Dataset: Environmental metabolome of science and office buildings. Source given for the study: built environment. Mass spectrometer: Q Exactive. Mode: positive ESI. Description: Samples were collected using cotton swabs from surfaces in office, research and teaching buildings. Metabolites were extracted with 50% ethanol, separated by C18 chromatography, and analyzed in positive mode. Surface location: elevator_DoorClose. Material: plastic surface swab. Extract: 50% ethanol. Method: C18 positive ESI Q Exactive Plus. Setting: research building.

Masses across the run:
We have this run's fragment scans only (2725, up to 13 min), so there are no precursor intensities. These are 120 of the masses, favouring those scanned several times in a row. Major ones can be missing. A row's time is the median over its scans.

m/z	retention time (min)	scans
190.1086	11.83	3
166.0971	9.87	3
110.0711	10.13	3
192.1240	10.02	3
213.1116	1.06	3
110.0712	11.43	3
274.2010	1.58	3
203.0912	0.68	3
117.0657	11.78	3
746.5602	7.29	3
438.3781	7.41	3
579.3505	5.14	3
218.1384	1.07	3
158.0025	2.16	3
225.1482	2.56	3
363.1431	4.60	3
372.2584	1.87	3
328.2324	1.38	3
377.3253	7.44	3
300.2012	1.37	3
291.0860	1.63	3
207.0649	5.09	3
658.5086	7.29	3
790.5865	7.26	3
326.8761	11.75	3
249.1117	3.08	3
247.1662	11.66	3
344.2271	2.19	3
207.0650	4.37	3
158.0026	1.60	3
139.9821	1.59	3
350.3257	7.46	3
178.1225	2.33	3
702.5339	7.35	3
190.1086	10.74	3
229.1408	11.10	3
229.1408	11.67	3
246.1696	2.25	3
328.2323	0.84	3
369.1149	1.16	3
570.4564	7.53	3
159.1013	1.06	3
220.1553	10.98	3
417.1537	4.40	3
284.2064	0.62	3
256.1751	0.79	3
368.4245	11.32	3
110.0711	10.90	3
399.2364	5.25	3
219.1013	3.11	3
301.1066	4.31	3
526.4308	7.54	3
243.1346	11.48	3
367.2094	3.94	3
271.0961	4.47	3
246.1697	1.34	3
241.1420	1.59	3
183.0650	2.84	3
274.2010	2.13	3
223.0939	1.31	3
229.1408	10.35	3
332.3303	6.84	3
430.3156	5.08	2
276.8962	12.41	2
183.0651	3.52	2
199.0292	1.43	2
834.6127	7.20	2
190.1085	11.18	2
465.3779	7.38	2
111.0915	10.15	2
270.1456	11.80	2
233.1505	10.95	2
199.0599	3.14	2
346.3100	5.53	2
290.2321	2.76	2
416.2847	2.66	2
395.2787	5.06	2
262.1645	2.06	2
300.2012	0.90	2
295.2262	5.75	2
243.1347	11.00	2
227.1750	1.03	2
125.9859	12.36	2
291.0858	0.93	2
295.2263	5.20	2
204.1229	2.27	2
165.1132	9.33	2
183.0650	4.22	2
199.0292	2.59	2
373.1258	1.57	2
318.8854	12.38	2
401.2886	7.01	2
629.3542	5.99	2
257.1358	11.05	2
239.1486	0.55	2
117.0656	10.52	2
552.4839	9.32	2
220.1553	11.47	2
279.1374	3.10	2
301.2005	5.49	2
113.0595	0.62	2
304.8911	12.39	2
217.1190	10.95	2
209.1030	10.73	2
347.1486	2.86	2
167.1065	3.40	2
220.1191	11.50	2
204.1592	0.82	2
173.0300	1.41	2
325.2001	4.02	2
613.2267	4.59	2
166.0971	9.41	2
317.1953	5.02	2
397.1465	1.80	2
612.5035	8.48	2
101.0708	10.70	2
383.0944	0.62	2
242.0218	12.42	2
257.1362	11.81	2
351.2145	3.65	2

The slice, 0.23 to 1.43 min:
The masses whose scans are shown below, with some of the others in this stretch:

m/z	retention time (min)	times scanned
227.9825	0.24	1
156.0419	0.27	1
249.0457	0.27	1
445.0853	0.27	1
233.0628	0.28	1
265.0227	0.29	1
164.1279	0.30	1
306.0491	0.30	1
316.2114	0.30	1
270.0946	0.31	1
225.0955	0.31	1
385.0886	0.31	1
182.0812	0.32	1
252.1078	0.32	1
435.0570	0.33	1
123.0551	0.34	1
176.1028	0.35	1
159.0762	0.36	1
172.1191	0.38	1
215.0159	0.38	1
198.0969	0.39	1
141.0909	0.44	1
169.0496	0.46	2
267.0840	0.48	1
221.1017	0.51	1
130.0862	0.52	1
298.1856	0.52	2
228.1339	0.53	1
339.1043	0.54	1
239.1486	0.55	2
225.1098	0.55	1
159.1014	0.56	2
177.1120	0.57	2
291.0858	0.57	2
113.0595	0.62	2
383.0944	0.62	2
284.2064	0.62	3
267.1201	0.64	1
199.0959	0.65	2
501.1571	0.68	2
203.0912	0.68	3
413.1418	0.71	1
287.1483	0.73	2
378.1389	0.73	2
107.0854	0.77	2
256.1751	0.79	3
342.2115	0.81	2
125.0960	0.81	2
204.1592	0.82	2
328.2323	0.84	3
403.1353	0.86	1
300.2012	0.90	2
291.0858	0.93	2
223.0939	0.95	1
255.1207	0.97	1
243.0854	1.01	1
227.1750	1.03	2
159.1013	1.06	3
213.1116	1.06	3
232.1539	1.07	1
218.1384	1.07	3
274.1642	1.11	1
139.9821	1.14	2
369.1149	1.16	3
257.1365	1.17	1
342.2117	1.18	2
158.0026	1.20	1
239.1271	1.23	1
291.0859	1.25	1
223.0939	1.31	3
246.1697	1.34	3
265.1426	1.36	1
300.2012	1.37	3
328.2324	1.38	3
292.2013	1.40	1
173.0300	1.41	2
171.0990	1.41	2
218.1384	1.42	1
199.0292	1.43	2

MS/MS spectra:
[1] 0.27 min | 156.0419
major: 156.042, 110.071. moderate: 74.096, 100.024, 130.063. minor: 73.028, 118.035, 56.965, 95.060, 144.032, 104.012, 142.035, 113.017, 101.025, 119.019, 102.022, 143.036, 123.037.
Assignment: Low-mass fragments fit 73.028 C3H5O2+.

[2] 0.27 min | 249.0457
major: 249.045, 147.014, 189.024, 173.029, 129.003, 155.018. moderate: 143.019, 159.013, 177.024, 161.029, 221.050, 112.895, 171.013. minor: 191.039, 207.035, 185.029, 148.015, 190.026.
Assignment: Precursor loses CO to 221.050, C2H4O2 to 189.024.

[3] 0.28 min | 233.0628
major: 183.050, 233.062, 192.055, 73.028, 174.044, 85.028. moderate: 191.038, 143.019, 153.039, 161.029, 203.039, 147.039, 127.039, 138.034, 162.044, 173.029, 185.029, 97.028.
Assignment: Best ion formula, uncertain: C7H14NaO7+.

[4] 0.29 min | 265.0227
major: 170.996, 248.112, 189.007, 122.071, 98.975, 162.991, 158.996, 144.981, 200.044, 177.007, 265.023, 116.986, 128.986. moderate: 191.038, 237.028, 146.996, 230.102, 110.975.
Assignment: Reads as calcium adduct ion (CaC7H13O8+). A better scan would help confirm this. Confidence 0.95.

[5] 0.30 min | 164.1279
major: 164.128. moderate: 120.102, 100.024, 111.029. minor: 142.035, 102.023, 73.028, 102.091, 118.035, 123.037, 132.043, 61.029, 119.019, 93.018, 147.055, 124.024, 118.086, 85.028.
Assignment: Tentatively tris(2-hydroxyethyl)-methylazanium, C[N+](CCO)(CCO)CCO (C7H18NO3, [M]+).

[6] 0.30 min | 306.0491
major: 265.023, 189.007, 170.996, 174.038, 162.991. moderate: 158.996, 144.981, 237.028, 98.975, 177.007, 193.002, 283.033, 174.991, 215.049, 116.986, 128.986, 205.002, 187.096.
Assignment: Likely metal adduct ion. Confidence 0.81.

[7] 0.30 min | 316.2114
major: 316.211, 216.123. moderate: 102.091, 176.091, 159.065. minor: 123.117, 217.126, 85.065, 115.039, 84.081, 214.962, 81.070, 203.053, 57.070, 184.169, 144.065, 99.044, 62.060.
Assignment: Tentatively COC(=O)CCC(=O)OCCN1C(C)(C)CC(O)CC1(C)C (C16H29NO5, [M+H]+). Confidence 0.64.
Peaks:
- 84.081 = C5H10N+
- 85.065 = C5H9O+
- 102.091 = C5H12NO+
- 115.039 = C5H7O3+
- 123.117 = C9H15+ (loss of C7H15NO5)
- 159.065 = C7H11O4+ (loss of C9H19NO)
- 176.091 = C7H14NO4+ (loss of C9H16O)
- 216.123 = C10H18NO4+ (loss of C6H12O)
- 316.211 = C16H30NO5+ (precursor)
Ranked candidates for C16H29NO5 [M+H]+:
- COC(=O)CCC(=O)OCCN1C(C)(C)CC(O)CC1(C)C (0.64)
- C=C(CC(=O)OC)OOCCN1C(C)(C)CC(O)CC1(C)C (0.06)
- COC(=O)CCC(=O)OCCN1C(C)(C)CCC(O)C1(C)C (0.03)
- something else (0.27)

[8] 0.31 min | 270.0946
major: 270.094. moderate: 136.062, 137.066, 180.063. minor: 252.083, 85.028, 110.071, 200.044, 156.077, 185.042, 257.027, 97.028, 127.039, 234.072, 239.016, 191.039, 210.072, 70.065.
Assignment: Best ion formula, uncertain: C10H17NNaO6+. Another ion of the same compound would help confirm this.

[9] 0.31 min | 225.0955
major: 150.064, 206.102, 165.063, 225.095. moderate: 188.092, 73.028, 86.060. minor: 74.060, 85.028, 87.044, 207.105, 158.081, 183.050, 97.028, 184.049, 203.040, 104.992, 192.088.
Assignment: Best ion formula, uncertain: C7H14N4NaO3+. A better scan would help confirm this. Confidence 0.69.
Peaks:
- 73.028 = C3H5O2+ (loss of C4H9N4NaO)
- 74.060 = C3H8NO+ (loss of C4H6N3NaO2)
- 85.028 = C4H5O2+ (loss of C3H9N4NaO)
- 86.060 = C4H8NO+ (loss of C3H6N3NaO2)
- 87.044 = C4H7O2+ (loss of C3H7N4NaO)
- 97.028 = C5H5O2+ (loss of C2H9N4NaO)
- 150.064 = C5H9N3NaO+ (loss of C2H5NO2)
- 165.063 = C6H10N2NaO2+ (loss of CH4N2O)
- 225.095 = C7H14N4NaO3+ (precursor)

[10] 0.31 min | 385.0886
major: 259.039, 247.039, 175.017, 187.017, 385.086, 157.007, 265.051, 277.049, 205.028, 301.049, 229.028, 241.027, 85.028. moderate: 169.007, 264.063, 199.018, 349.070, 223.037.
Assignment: Low-mass fragments fit 85.028 C4H5O2+.

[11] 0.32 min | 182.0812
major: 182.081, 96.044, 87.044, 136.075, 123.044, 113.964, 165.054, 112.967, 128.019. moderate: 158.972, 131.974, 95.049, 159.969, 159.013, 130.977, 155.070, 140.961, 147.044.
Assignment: Tentatively Tyrosine, NC(Cc1ccc(O)cc1)C(=O)O (C9H11NO3, [M+H]+). Confidence 0.63.
Peaks:
- 87.044 = C4H7O2+ (loss of C5H5NO)
- 95.049 = C6H7O+ (loss of C3H5NO2)
- 96.044 = C5H6NO+ (loss of C4H6O2)
- 123.044 = C7H7O2+ (loss of C2H5NO)
- 136.075 = C8H10NO+ (loss of CH2O2)
- 147.044 = C9H7O2+ (loss of H2O + NH3)
- 155.070 = C8H11O3+ (loss of HCN)
- 165.054 = C9H9O3+ (loss of NH3)
- 182.081 = C9H12NO3+ (precursor)
Ranked candidates for C9H11NO3 [M+H]+:
- Tyrosine, NC(Cc1ccc(O)cc1)C(=O)O (0.63)
- something else (0.37)

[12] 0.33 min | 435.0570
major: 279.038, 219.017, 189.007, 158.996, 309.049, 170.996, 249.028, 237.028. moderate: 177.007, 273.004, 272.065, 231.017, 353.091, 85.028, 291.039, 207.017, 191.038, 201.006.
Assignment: Likely metal adduct ion. Confidence 0.52.

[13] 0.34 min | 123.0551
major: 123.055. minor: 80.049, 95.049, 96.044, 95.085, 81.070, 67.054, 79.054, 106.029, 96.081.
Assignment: [M+H]+ of C6H6N2O, probably Nicotinamide, NC(=O)c1cccnc1. Confidence 0.83. Class: Pyridines and derivatives.
Peaks:
- 67.054 = C5H7+ (loss of CN2O)
- 80.049 = C5H6N+ (loss of HNCO)
- 96.044 = C5H6NO+ (loss of HCN)
- 106.029 = C6H4NO+ (loss of NH3)
- 123.055 = C6H7N2O+ (precursor)
Ranked candidates for C6H6N2O [M+H]+:
- Nicotinamide, NC(=O)c1cccnc1 (0.83)
- something else (0.17)

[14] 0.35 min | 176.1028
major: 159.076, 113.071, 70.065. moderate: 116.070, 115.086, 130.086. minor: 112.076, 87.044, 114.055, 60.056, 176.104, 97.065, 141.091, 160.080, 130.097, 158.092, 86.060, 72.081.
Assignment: C6H13N3O3, [M+H]+: Citrulline or an isomer (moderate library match). NC(=O)NCCCC(N)C(=O)O. Compound class: Organic acids and derivatives / Carboxylic acids and derivatives.
Peaks:
- 70.065 = C4H8N+ (loss of C2H6N2O3)
- 86.060 = C4H8NO+ (loss of C2H6N2O2)
- 113.071 = C5H9N2O+ (loss of CH5NO2)
- 114.055 = C5H8NO2+ (loss of CH6N2O)
- 115.086 = C5H11N2O+ (loss of CH3NO2)
- 116.070 = C5H10NO2+ (loss of CH4N2O)
- 130.097 = C5H12N3O+ (loss of CH2O2)
- 159.076 = C6H11N2O3+ (loss of NH3)
- 176.104 = C6H14N3O3+ (precursor)

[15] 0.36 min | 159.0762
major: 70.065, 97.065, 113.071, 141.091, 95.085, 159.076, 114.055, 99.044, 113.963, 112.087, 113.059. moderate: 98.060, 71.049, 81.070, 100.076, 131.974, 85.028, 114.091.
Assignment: Elutes with scan 14, and together they fit one molecule, C6H13N3O3, as [M+H]+ there and [M+H-NH3]+ here. So this ion is probably C6H11N2O3+.
Peaks:
- 70.065 = C4H8N+ (loss of C2H3NO3)
- 71.049 = C4H7O+ (loss of C2H4N2O2)
- 85.028 = C4H5O2+ (loss of C2H6N2O)
- 98.060 = C5H8NO+ (loss of CH3NO2)
- 99.044 = C5H7O2+ (loss of CH4N2O)
- 100.076 = C5H10NO+ (loss of CHNO2)
- 113.071 = C5H9N2O+ (loss of CH2O2)
- 114.055 = C5H8NO2+ (loss of CH3NO)
- 159.076 = C6H11N2O3+ (precursor)

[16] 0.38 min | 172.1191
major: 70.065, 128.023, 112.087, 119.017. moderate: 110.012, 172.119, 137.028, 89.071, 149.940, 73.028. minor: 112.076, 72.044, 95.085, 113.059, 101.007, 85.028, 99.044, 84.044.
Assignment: Best ion formula, uncertain: C6H14N5O+. A better scan would help confirm this.

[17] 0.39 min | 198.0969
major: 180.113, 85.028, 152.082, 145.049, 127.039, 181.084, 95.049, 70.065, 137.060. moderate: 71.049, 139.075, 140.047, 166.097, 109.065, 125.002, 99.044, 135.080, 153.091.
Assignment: Best ion formula, uncertain: C6H16NO6+. Some main peaks are unassigned, so the spectrum may be mixed.

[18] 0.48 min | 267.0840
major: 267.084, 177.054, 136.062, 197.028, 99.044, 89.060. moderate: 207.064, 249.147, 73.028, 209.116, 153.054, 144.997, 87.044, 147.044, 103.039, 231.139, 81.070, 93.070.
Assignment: Precursor loses C2H4O2 to 207.064. Low-mass fragments fit 153.054 C8H9O3+, 136.062 C5H6N5+, 103.039 C4H7O3+, 99.044 C5H7O2+, 93.070 C7H9+, 89.060 C4H9O2+, 87.044 C4H7O2+, 81.070 C6H9+, 73.028 C3H5O2+.

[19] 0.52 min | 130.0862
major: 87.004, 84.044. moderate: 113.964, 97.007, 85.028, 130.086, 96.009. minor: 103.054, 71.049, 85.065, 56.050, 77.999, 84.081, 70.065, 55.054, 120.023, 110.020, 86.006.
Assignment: The ion is C6H12NO2+. Some main peaks are unassigned, so the spectrum may be mixed.

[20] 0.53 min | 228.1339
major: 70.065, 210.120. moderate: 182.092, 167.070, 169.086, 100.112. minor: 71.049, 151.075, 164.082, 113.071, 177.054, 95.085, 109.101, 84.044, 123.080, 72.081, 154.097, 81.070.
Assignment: Best ion formula, uncertain: C10H18N3O3+. Confidence 0.82.
Peaks:
- 70.065 = C4H8N+ (loss of C6H10N2O3)
- 71.049 = C4H7O+ (loss of C6H11N3O2)
- 72.081 = C4H10N+ (loss of C6H8N2O3)
- 81.070 = C6H9+ (loss of C4H9N3O3)
- 84.044 = C4H6NO+ (loss of C6H12N2O2)
- 95.085 = C7H11+ (loss of C3H7N3O3)
- 100.112 = C6H14N+ (loss of C4H4N2O3)
- 109.101 = C8H13+ (loss of C2H5N3O3)
- 113.071 = C5H9N2O+ (loss of C5H9NO2)
- 123.080 = C8H11O+ (loss of C2H7N3O2)
- 151.075 = C9H11O2+ (loss of CH7N3O)
- 154.097 = C7H12N3O+ (loss of C3H6O2)
- 164.082 = C8H10N3O+
- 167.070 = C9H11O3+ (loss of CH7N3)
- 169.086 = C9H13O3+ (loss of CH5N3)
- 182.092 = C8H12N3O2+ (loss of C2H6O)

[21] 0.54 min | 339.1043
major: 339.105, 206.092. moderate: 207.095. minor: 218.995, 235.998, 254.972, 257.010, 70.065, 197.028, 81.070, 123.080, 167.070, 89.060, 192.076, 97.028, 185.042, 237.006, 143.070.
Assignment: The ion is C14H20NaO8+. A better scan would help confirm this.

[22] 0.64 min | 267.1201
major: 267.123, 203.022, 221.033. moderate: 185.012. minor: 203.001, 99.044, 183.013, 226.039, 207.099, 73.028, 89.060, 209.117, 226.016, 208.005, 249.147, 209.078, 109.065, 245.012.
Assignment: Low-mass fragments fit 109.065 C7H9O+, 99.044 C5H7O2+, 89.060 C4H9O2+, 73.028 C3H5O2+.

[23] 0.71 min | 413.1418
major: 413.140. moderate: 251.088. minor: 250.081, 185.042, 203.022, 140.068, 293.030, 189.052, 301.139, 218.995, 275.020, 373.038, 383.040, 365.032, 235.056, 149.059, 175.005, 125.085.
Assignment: Ion C17H26NaO10+, likely [M+Na]+ of C17H26O10; structure open. A better scan would help confirm this. Confidence 0.92.
Peaks:
- 149.059 = C9H9O2+
- 185.042 = C6H10NaO5+
- 189.052 = C9H10NaO3+
- 235.056 = C10H12NaO5+ (loss of C7H14O5)
- 250.081 = C11H15NaO5+•
- 251.088 = C11H16NaO5+ (loss of C6H10O5)
- 413.140 = C17H26NaO10+ (precursor)
Ranked candidates for C17H26O10 [M+Na]+:
- COc1cc(CC(O)CO)cc(OC)c1OC1OC(CO)C(O)C(O)C1O (0.43)
- something else (0.57)

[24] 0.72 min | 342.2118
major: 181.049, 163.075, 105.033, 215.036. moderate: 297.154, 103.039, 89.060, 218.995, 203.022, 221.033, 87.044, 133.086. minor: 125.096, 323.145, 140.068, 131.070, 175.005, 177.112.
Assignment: Ion C14H32NO8+, likely [M+NH4]+ of C14H28O8; structure open. A better scan would help confirm this. Confidence 0.82.
Peaks:
- 87.044 = C4H7O2+
- 89.060 = C4H9O2+
- 103.039 = C4H7O3+
- 105.033 = C7H5O+
- 125.096 = C8H13O+
- 131.070 = C6H11O3+
- 133.086 = C6H13O3+
- 163.075 = C10H11O2+
- 181.049 = C9H9O4+
- 297.154 = C12H25O8+ (loss of C2H7N)
Ranked candidates for C14H28O8 [M+NH4]+:
- CCOC(=O)COCCOCCOCCOCCOCCO (0.10)
- something else (0.90)

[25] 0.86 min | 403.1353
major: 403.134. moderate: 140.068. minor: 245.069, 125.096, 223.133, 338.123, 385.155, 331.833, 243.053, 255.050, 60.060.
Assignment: Best ion formula, uncertain: C19H24NaO8+. Another ion of the same compound would help confirm this.

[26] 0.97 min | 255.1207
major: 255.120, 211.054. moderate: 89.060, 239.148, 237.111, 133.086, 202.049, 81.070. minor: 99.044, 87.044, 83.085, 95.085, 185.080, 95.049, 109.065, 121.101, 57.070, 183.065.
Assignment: Best ion formula, uncertain: C11H20NaO5+. A better scan would help confirm this. Confidence 0.73.
Peaks:
- 57.070 = C4H9+ (loss of C7H11NaO5)
- 81.070 = C6H9+ (loss of C5H11NaO5)
- 83.085 = C6H11+ (loss of C5H9NaO5)
- 87.044 = C4H7O2+ (loss of C7H13NaO3)
- 89.060 = C4H9O2+ (loss of C7H11NaO3)
- 95.049 = C6H7O+
- 95.085 = C7H11+ (loss of C4H9NaO5)
- 99.044 = C5H7O2+ (loss of C6H13NaO3)
- 109.065 = C7H9O+
- 121.101 = C9H13+
- 133.086 = C6H13O3+ (loss of C5H7NaO2)
- 185.080 = C9H13O4+
- 255.120 = C11H20NaO5+ (precursor)

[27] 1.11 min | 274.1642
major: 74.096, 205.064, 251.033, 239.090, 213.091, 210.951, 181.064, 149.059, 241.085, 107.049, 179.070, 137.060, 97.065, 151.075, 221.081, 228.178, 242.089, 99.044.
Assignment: Best ion formula, uncertain: C13H24NO5+.

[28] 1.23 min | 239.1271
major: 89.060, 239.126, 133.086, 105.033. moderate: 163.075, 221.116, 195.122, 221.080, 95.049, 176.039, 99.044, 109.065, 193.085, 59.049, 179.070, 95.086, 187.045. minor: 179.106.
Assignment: Ion C13H19O4+, likely [M+H]+ of C13H18O4; structure open. Confidence 0.81.
Peaks:
- 59.049 = C3H7O+ (loss of C10H12O3)
- 89.060 = C4H9O2+ (loss of C9H10O2)
- 95.049 = C6H7O+ (loss of C7H12O3)
- 95.086 = C7H11+ (loss of C6H8O4)
- 99.044 = C5H7O2+ (loss of C8H12O2)
- 105.033 = C7H5O+ (loss of C6H14O3)
- 109.065 = C7H9O+ (loss of C6H10O3)
- 133.086 = C6H13O3+ (loss of C7H6O)
- 163.075 = C10H11O2+ (loss of C3H8O2)
- 179.070 = C10H11O3+ (loss of C3H8O)
- 179.106 = C11H15O2+ (loss of C2H4O2)
- 193.085 = C11H13O3+ (loss of C2H6O)
- 221.116 = C13H17O3+ (loss of H2O)
- 239.126 = C13H19O4+ (precursor)

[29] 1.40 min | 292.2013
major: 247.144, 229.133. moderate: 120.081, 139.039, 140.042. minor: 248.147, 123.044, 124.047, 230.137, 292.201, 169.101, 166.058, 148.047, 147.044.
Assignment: Formula candidates: C16H26N3O2+, score 0.44. Precursor loses C2H7N to 247.144. Low-mass fragments fit 123.044 C7H7O2+, 120.081 C8H10N+.

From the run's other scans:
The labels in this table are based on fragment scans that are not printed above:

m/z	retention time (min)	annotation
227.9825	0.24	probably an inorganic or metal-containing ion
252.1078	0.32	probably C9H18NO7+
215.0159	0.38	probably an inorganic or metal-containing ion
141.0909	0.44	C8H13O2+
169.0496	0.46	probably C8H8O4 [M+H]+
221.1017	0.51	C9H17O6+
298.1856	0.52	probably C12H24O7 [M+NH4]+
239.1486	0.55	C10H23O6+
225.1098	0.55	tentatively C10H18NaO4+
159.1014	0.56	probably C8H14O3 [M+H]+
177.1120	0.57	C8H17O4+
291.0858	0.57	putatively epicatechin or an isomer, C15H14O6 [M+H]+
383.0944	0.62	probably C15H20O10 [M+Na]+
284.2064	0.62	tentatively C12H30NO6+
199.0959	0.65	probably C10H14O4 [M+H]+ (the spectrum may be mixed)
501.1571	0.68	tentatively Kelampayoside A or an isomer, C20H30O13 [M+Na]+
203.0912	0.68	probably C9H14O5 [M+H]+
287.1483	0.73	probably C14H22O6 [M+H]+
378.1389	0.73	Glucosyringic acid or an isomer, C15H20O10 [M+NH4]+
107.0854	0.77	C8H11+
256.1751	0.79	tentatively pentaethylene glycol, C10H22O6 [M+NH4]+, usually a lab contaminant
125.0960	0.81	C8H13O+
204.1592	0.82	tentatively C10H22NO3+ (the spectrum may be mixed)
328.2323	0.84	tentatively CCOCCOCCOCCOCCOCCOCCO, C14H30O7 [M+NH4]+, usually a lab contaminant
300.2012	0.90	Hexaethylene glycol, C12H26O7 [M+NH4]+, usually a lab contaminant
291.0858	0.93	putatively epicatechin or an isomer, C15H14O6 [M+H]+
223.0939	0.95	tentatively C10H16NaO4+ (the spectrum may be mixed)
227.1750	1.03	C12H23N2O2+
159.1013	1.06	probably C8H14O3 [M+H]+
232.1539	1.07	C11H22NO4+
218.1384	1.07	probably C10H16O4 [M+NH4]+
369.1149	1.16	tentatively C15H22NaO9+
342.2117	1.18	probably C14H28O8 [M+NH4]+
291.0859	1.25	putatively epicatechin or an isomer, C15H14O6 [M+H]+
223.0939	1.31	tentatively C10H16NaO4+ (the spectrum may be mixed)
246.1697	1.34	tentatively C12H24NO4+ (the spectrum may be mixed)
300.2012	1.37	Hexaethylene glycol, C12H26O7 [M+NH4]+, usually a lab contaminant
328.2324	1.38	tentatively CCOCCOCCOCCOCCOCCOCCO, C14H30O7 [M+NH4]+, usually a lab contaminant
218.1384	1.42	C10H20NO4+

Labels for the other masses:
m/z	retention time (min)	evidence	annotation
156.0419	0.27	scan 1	unknown
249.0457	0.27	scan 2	unknown
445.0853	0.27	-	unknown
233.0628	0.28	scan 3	tentatively C7H14NaO7+
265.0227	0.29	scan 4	probably a calcium adduct ion
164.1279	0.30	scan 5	tentatively tris(2-hydroxyethyl)-methylazanium, C7H18NO3 [M]+, usually a lab contaminant
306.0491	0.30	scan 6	probably a metal adduct ion
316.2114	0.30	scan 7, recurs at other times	tentatively COC(=O)CCC(=O)OCCN1C(C)(C)CC(O)CC1(C)C, C16H29NO5 [M+H]+, usually a lab contaminant (perhaps background, or a peak's tail)
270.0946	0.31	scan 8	tentatively C10H17NNaO6+
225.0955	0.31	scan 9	tentatively C7H14N4NaO3+
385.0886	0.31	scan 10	unknown
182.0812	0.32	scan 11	tentatively Tyrosine, C9H11NO3 [M+H]+
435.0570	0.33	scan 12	probably a metal adduct ion
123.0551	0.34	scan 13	likely Nicotinamide, C6H6N2O [M+H]+
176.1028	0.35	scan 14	tentatively Citrulline or an isomer, C6H13N3O3 [M+H]+
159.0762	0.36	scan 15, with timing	probably [M+H-NH3]+ of the molecule that gives 176.1028 (tentatively Citrulline or an isomer)
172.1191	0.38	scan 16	tentatively C6H14N5O+
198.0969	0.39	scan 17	tentatively C6H16NO6+ (the spectrum may be mixed)
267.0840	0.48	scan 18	unknown
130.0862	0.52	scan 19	probably C6H12NO2+ (the spectrum may be mixed)
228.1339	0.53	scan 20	tentatively C10H18N3O3+
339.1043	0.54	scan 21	probably C14H20NaO8+
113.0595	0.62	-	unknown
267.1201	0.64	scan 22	unknown
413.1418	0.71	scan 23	probably C17H26O10 [M+Na]+
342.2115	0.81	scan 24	probably C14H28O8 [M+NH4]+
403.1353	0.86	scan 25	tentatively C19H24NaO8+
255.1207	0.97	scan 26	tentatively C11H20NaO5+
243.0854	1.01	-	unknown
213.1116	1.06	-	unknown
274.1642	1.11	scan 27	tentatively C13H24NO5+
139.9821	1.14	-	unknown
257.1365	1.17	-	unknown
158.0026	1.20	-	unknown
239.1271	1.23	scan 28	probably C13H18O4 [M+H]+
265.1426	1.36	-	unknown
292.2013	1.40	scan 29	unknown
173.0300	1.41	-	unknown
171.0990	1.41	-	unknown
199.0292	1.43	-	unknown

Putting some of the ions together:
- At 0.35 min, 2 masses probably come from one molecule, tentatively Citrulline or an isomer (C6H13N3O3): 176.1028 [M+H]+ and 159.0762 [M+H-NH3]+.